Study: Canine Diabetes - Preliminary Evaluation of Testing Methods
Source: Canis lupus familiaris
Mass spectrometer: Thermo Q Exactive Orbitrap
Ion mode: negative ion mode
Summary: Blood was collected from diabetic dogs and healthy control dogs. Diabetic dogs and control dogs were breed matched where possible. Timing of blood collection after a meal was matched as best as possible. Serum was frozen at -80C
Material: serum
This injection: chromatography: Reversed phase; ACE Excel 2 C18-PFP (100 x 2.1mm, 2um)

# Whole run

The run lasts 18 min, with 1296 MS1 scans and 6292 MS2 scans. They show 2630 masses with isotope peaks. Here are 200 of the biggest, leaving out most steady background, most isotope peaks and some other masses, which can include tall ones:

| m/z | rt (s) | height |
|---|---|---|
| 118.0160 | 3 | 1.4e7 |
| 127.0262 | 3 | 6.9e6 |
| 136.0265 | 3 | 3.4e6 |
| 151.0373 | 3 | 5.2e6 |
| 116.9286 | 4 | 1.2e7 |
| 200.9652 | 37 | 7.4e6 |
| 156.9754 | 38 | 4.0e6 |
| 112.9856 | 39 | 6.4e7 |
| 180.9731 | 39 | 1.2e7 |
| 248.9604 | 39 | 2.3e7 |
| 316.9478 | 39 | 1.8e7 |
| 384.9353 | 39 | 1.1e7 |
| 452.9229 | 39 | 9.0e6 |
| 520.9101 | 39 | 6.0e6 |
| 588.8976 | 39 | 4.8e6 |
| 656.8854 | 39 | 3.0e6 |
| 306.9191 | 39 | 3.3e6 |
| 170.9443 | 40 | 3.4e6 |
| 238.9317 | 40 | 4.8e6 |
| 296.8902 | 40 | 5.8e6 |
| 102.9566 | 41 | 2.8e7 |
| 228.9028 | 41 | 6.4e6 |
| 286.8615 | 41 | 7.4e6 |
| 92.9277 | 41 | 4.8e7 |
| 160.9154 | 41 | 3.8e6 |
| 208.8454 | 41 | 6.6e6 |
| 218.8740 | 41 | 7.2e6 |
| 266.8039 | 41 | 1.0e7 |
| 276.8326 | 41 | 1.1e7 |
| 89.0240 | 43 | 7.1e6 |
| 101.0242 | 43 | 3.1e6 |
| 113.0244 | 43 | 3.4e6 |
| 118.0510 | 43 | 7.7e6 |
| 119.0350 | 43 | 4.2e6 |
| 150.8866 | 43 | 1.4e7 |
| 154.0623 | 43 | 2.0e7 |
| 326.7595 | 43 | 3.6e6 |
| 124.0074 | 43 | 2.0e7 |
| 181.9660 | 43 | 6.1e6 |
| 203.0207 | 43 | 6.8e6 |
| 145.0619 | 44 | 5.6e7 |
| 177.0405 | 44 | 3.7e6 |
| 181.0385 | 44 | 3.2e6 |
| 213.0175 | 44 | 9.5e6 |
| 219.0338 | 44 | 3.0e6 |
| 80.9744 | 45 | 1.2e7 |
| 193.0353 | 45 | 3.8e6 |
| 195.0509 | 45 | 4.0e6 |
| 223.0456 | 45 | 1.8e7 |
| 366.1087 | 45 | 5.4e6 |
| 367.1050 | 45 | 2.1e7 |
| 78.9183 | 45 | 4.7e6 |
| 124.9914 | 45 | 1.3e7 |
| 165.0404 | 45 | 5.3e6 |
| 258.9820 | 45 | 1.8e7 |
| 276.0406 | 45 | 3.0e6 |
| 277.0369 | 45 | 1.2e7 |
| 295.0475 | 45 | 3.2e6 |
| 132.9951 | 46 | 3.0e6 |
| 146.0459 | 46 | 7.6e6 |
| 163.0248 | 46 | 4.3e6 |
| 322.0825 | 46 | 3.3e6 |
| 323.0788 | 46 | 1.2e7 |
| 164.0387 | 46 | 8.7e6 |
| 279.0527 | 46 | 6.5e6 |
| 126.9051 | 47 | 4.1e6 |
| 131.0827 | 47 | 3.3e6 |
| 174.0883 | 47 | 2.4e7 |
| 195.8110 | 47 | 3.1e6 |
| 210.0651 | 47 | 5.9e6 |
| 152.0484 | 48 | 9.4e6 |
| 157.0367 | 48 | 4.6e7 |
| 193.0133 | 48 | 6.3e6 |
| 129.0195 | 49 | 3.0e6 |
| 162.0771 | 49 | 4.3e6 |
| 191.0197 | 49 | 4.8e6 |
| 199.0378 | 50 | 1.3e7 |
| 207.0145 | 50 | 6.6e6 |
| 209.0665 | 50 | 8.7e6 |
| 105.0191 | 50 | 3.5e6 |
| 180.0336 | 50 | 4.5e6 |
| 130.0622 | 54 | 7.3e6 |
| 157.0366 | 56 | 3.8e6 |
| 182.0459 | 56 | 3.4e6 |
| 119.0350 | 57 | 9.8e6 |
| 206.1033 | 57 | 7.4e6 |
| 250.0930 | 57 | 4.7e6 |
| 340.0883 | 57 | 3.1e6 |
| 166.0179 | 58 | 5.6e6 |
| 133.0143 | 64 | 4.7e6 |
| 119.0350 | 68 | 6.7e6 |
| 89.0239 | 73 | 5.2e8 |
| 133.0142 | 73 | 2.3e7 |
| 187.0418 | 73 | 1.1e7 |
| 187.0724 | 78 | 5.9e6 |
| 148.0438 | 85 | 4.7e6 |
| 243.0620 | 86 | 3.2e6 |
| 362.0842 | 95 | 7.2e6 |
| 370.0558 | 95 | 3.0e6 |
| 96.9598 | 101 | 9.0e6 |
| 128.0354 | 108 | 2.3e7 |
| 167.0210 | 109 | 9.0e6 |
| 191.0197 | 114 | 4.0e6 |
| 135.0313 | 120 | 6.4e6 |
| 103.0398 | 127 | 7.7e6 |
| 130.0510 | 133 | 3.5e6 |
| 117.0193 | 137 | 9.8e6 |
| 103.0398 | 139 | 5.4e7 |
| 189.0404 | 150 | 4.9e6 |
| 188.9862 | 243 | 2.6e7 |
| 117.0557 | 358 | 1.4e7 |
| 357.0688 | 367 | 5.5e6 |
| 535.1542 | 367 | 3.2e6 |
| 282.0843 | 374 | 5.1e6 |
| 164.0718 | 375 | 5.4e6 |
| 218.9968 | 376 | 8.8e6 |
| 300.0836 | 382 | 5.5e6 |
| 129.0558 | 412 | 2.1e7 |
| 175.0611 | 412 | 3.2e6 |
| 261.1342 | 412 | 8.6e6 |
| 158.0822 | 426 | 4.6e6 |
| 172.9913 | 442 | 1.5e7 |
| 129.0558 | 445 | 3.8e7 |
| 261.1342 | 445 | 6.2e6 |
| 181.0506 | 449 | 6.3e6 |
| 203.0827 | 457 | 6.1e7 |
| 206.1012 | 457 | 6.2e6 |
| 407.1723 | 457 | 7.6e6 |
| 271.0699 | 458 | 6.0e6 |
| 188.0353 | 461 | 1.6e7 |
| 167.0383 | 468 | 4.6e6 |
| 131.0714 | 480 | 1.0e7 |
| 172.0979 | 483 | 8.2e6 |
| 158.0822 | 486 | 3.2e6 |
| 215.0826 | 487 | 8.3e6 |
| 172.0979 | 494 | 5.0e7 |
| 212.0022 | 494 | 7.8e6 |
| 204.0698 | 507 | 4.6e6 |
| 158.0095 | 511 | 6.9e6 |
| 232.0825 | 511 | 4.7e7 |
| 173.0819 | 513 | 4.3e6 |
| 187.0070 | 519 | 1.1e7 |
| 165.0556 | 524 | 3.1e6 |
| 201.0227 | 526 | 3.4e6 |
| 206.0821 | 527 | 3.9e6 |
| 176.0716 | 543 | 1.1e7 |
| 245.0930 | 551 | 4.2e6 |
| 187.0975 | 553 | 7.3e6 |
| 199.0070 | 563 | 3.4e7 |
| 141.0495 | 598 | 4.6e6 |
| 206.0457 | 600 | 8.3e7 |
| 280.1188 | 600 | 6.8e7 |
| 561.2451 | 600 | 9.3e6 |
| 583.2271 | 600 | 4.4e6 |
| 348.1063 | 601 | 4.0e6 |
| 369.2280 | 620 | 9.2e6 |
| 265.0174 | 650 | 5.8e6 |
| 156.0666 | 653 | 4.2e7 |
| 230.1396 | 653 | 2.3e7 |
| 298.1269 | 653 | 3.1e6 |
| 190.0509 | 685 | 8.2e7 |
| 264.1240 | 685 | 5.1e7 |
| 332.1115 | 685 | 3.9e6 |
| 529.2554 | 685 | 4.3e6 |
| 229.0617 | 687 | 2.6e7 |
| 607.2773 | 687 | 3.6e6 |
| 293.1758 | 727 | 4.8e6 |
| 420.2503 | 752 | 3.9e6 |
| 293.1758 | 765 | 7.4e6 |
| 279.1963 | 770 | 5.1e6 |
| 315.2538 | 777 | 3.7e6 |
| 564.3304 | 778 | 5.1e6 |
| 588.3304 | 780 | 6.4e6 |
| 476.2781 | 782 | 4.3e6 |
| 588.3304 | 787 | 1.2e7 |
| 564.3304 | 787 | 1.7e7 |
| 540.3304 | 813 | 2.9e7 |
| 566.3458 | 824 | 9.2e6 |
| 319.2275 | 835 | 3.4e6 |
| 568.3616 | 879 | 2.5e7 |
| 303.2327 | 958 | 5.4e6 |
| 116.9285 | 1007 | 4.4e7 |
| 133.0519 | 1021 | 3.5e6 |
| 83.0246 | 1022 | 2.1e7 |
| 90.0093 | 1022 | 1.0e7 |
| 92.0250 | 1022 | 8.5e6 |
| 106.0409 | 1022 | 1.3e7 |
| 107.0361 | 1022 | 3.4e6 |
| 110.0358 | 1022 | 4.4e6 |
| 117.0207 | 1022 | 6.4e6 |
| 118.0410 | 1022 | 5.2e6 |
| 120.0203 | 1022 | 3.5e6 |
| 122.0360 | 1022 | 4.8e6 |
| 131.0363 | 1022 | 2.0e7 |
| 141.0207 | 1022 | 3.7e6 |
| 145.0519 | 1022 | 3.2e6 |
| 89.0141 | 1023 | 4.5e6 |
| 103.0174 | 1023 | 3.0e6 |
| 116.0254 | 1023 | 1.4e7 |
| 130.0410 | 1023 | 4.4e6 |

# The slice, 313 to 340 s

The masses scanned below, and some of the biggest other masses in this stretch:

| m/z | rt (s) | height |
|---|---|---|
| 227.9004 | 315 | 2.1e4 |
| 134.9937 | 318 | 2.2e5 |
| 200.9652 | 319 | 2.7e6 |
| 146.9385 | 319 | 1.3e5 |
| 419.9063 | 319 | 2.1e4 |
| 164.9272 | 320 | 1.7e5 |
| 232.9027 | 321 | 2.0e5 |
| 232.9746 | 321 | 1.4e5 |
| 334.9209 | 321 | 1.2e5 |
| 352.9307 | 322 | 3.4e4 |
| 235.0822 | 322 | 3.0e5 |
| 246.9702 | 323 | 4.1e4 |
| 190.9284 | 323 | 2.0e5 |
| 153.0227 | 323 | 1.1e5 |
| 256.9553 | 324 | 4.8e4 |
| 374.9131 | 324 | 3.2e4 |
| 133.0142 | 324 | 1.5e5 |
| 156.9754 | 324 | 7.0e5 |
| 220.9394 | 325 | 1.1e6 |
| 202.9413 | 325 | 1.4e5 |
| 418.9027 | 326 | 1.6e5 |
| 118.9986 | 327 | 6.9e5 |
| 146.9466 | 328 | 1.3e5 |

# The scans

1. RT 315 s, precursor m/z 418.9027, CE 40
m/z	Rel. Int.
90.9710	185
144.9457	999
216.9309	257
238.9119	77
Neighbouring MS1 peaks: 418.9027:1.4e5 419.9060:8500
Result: Likely inorganic or metal-containing ion. (p = 0.80)

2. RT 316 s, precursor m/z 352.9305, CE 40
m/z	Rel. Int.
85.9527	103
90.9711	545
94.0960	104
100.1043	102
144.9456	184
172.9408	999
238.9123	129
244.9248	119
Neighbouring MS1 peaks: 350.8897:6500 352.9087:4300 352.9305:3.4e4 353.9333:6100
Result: Likely inorganic or metal-containing ion. (p = 0.80)

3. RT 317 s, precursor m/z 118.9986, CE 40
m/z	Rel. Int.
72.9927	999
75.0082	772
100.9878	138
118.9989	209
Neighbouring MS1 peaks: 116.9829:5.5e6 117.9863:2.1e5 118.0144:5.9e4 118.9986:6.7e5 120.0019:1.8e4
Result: The ion is C3H3O5-. (p = 1.00).
Annotated peaks: 118.9989 = C3H3O5- (precursor); 100.9878 = C3HO4-; 75.0082 = C2H3O3-; 72.9927 = C2HO3-

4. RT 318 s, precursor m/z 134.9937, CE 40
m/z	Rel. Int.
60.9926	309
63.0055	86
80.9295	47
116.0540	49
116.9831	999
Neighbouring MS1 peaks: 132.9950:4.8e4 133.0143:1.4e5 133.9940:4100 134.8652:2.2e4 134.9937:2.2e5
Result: Ion formula probably C3H3O6-. (p = 0.51).
Annotated peaks: 116.9831 = C3HO5-; 60.9926 = CHO3-

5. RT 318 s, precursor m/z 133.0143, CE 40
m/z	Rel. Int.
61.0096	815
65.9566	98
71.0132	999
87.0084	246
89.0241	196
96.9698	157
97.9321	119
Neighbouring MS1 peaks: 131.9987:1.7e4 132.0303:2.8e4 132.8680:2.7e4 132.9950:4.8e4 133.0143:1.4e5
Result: The ion is C4H5O5-. (p = 1.00).
Annotated peaks: 89.0241 = C3H5O3-; 87.0084 = C3H3O3-; 71.0132 = C3H3O2-

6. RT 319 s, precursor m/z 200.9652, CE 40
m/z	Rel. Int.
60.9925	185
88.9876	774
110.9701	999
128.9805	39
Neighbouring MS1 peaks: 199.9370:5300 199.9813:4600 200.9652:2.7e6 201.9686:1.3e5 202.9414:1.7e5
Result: Likely inorganic or metal-containing ion. (p = 0.80)

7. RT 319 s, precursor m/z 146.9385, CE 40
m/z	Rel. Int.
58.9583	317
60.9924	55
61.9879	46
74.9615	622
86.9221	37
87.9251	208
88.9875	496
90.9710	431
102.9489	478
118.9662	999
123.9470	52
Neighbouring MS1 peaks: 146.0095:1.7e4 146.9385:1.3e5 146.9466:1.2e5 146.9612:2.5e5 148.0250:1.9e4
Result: Likely inorganic or metal-containing ion. (p = 0.80) The spectrum may be mixed.

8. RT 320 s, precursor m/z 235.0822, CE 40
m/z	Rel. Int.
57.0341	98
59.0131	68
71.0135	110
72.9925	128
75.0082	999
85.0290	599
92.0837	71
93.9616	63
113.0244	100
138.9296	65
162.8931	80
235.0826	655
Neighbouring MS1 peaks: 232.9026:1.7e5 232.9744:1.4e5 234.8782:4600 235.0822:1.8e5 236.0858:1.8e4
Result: Likely formula C9H16O7 ([M-H]-, ion C9H15O7-). (p = 0.99).
Annotated peaks: 235.0826 = C9H15O7- (precursor); 113.0244 = C5H5O3-; 85.0290 = C4H5O2-; 75.0082 = C2H3O3-; 72.9925 = C2HO3-; 71.0135 = C3H3O2-; 59.0131 = C2H3O2-; 57.0341 = C3H5O-

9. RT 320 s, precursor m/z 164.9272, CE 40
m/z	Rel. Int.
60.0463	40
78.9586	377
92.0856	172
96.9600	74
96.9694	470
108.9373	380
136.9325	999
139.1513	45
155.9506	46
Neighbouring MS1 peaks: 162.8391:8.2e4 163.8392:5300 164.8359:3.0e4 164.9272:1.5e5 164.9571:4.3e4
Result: Likely inorganic or metal-containing ion. (p = 0.80)

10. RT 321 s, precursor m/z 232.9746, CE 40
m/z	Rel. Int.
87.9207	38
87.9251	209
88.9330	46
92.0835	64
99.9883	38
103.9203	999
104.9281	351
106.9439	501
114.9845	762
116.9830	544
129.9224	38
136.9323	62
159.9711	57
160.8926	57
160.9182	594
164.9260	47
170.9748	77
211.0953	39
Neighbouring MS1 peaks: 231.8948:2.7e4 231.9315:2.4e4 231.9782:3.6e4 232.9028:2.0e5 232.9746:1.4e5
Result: Likely inorganic or metal-containing ion. (p = 0.80) The spectrum may be mixed.

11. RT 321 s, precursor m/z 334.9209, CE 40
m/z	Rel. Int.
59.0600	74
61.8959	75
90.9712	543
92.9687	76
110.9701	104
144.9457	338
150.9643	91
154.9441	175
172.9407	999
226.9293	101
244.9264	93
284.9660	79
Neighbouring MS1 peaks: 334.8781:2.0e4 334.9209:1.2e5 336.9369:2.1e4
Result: Likely inorganic or metal-containing ion. (p = 0.80)

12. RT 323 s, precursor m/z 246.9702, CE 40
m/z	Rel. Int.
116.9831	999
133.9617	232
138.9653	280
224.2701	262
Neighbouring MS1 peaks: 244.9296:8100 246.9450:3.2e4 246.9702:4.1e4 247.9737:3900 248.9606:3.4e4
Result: Likely inorganic or metal-containing ion. (p = 0.65)

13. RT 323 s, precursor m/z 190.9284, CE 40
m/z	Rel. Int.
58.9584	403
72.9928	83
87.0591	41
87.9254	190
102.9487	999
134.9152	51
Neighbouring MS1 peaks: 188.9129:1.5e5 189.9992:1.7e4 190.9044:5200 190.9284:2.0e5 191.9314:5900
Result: Likely inorganic or metal-containing ion. (p = 0.80)

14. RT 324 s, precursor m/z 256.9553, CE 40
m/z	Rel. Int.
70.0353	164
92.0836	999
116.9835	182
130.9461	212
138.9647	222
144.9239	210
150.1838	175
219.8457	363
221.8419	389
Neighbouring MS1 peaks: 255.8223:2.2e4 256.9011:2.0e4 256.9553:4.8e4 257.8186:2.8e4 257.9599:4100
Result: Likely inorganic or metal-containing ion. This scan alone may not settle the call. (p = 0.78)

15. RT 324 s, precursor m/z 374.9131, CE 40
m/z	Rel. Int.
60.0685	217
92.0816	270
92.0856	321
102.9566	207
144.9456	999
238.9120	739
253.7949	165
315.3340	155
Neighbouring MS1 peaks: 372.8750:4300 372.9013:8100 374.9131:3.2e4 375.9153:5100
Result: Likely inorganic or metal-containing ion. (p = 0.80)

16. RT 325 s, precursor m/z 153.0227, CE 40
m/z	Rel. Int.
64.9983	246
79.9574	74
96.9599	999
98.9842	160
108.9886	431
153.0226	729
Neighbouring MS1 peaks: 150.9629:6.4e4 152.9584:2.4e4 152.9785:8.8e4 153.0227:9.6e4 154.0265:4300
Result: Likely formula C4H10O4S ([M-H]-, ion C4H9O4S-). (p = 1.00). Likely class: Organic sulfuric acids and derivatives.
Annotated peaks: 153.0226 = C4H9O4S- (precursor); 96.9599 = HO4S-
Candidates for C4H10O4S [M-H]-, with the chance of each: Butyl hydrogen sulfate, CCCCOS(=O)(=O)O: 0.29; 2-methylpropyl hydrogen sulfate, CC(C)COS(=O)(=O)O: 0.05; none of these: 0.66

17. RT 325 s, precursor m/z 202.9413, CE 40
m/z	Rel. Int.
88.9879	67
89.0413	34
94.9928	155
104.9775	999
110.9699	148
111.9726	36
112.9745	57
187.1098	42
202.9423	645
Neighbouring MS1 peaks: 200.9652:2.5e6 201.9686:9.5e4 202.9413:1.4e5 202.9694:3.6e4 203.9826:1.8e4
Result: Likely inorganic or metal-containing ion. (p = 0.80)

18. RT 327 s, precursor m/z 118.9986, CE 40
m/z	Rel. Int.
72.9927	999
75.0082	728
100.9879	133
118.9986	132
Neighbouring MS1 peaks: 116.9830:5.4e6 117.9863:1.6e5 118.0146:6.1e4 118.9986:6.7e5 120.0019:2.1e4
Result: The ion is C3H3O5-. (p = 1.00).
Annotated peaks: 118.9986 = C3H3O5- (precursor); 100.9879 = C3HO4-; 75.0082 = C2H3O3-; 72.9927 = C2HO3-

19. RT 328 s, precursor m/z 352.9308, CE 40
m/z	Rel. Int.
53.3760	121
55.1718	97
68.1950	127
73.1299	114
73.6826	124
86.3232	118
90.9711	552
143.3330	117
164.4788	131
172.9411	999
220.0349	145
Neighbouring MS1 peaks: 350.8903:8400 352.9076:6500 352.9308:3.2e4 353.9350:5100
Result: Likely inorganic or metal-containing ion. This scan alone may not settle the call. (p = 0.78)

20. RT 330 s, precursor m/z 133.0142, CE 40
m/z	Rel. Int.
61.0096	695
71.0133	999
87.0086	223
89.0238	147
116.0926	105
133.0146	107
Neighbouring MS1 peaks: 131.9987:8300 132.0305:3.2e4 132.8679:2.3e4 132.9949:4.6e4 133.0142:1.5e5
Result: The ion is C4H5O5-. (p = 1.00).
Annotated peaks: 133.0146 = C4H5O5- (precursor); 89.0238 = C3H5O3-; 87.0086 = C3H3O3-; 71.0133 = C3H3O2-

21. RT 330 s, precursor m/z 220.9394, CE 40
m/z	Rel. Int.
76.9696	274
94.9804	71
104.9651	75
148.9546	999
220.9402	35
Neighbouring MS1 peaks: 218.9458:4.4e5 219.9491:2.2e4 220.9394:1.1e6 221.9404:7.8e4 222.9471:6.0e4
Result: Likely inorganic or metal-containing ion. (p = 0.80)

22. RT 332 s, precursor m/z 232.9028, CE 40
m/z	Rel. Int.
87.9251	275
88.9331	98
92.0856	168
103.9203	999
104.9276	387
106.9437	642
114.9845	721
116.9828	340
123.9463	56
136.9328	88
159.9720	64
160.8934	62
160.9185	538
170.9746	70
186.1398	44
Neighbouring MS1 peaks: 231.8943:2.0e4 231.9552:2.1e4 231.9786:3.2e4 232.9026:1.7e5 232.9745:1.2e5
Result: Likely inorganic or metal-containing ion. (p = 0.80)

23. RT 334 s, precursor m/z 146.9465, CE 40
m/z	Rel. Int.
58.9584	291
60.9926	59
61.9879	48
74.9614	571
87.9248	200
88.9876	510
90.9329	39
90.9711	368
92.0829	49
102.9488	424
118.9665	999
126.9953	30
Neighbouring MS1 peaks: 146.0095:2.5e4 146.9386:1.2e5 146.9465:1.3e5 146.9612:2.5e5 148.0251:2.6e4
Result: Likely inorganic or metal-containing ion. (p = 0.80) The spectrum may be mixed.

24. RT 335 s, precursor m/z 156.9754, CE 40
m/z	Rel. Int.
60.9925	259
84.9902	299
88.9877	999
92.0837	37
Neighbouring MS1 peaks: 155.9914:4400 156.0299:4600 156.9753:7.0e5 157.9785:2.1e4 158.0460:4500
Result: Reads as magnesium adduct ion (MgC5H2O3Na-). (p = 0.51)

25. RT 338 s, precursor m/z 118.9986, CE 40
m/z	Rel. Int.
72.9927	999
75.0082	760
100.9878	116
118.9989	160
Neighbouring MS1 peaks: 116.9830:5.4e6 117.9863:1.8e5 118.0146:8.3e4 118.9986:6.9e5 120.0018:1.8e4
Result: The ion is C3H3O5-. (p = 1.00).
Annotated peaks: 118.9989 = C3H3O5- (precursor); 100.9878 = C3HO4-; 75.0082 = C2H3O3-; 72.9927 = C2HO3-

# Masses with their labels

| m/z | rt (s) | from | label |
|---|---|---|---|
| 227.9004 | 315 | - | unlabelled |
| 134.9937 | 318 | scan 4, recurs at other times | tentatively C3H3O6- (perhaps background, or a peak's tail) |
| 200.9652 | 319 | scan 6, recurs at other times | probably an inorganic or metal-containing ion (perhaps background, or a peak's tail) |
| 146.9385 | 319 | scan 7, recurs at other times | probably an inorganic or metal-containing ion (perhaps background, or a peak's tail) |
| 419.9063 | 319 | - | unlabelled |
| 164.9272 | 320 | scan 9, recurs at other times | probably an inorganic or metal-containing ion (perhaps background, or a peak's tail) |
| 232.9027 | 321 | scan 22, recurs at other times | probably an inorganic or metal-containing ion (perhaps background, or a peak's tail) |
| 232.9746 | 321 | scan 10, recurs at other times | probably an inorganic or metal-containing ion (perhaps background, or a peak's tail) |
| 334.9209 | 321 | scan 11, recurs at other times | probably an inorganic or metal-containing ion (perhaps background, or a peak's tail) |
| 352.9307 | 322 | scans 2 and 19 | probably an inorganic or metal-containing ion |
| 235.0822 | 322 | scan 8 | probably C9H16O7 [M-H]- |
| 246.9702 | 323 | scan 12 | probably an inorganic or metal-containing ion |
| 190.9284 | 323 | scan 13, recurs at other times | probably an inorganic or metal-containing ion (perhaps background, or a peak's tail) |
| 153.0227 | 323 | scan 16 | probably C4H10O4S [M-H]- |
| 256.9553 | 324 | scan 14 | probably an inorganic or metal-containing ion |
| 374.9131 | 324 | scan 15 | probably an inorganic or metal-containing ion |
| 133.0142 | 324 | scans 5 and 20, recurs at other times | C4H5O5- (perhaps background, or a peak's tail) |
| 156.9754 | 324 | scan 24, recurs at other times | probably a magnesium adduct ion (perhaps background, or a peak's tail) |
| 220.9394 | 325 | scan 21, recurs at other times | probably an inorganic or metal-containing ion (perhaps background, or a peak's tail) |
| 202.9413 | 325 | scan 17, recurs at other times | probably an inorganic or metal-containing ion (perhaps background, or a peak's tail) |
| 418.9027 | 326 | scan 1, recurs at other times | probably an inorganic or metal-containing ion (perhaps background, or a peak's tail) |
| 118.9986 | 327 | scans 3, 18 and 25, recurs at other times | C3H3O5- (perhaps background, or a peak's tail) |
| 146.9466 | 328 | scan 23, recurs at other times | probably an inorganic or metal-containing ion (perhaps background, or a peak's tail) |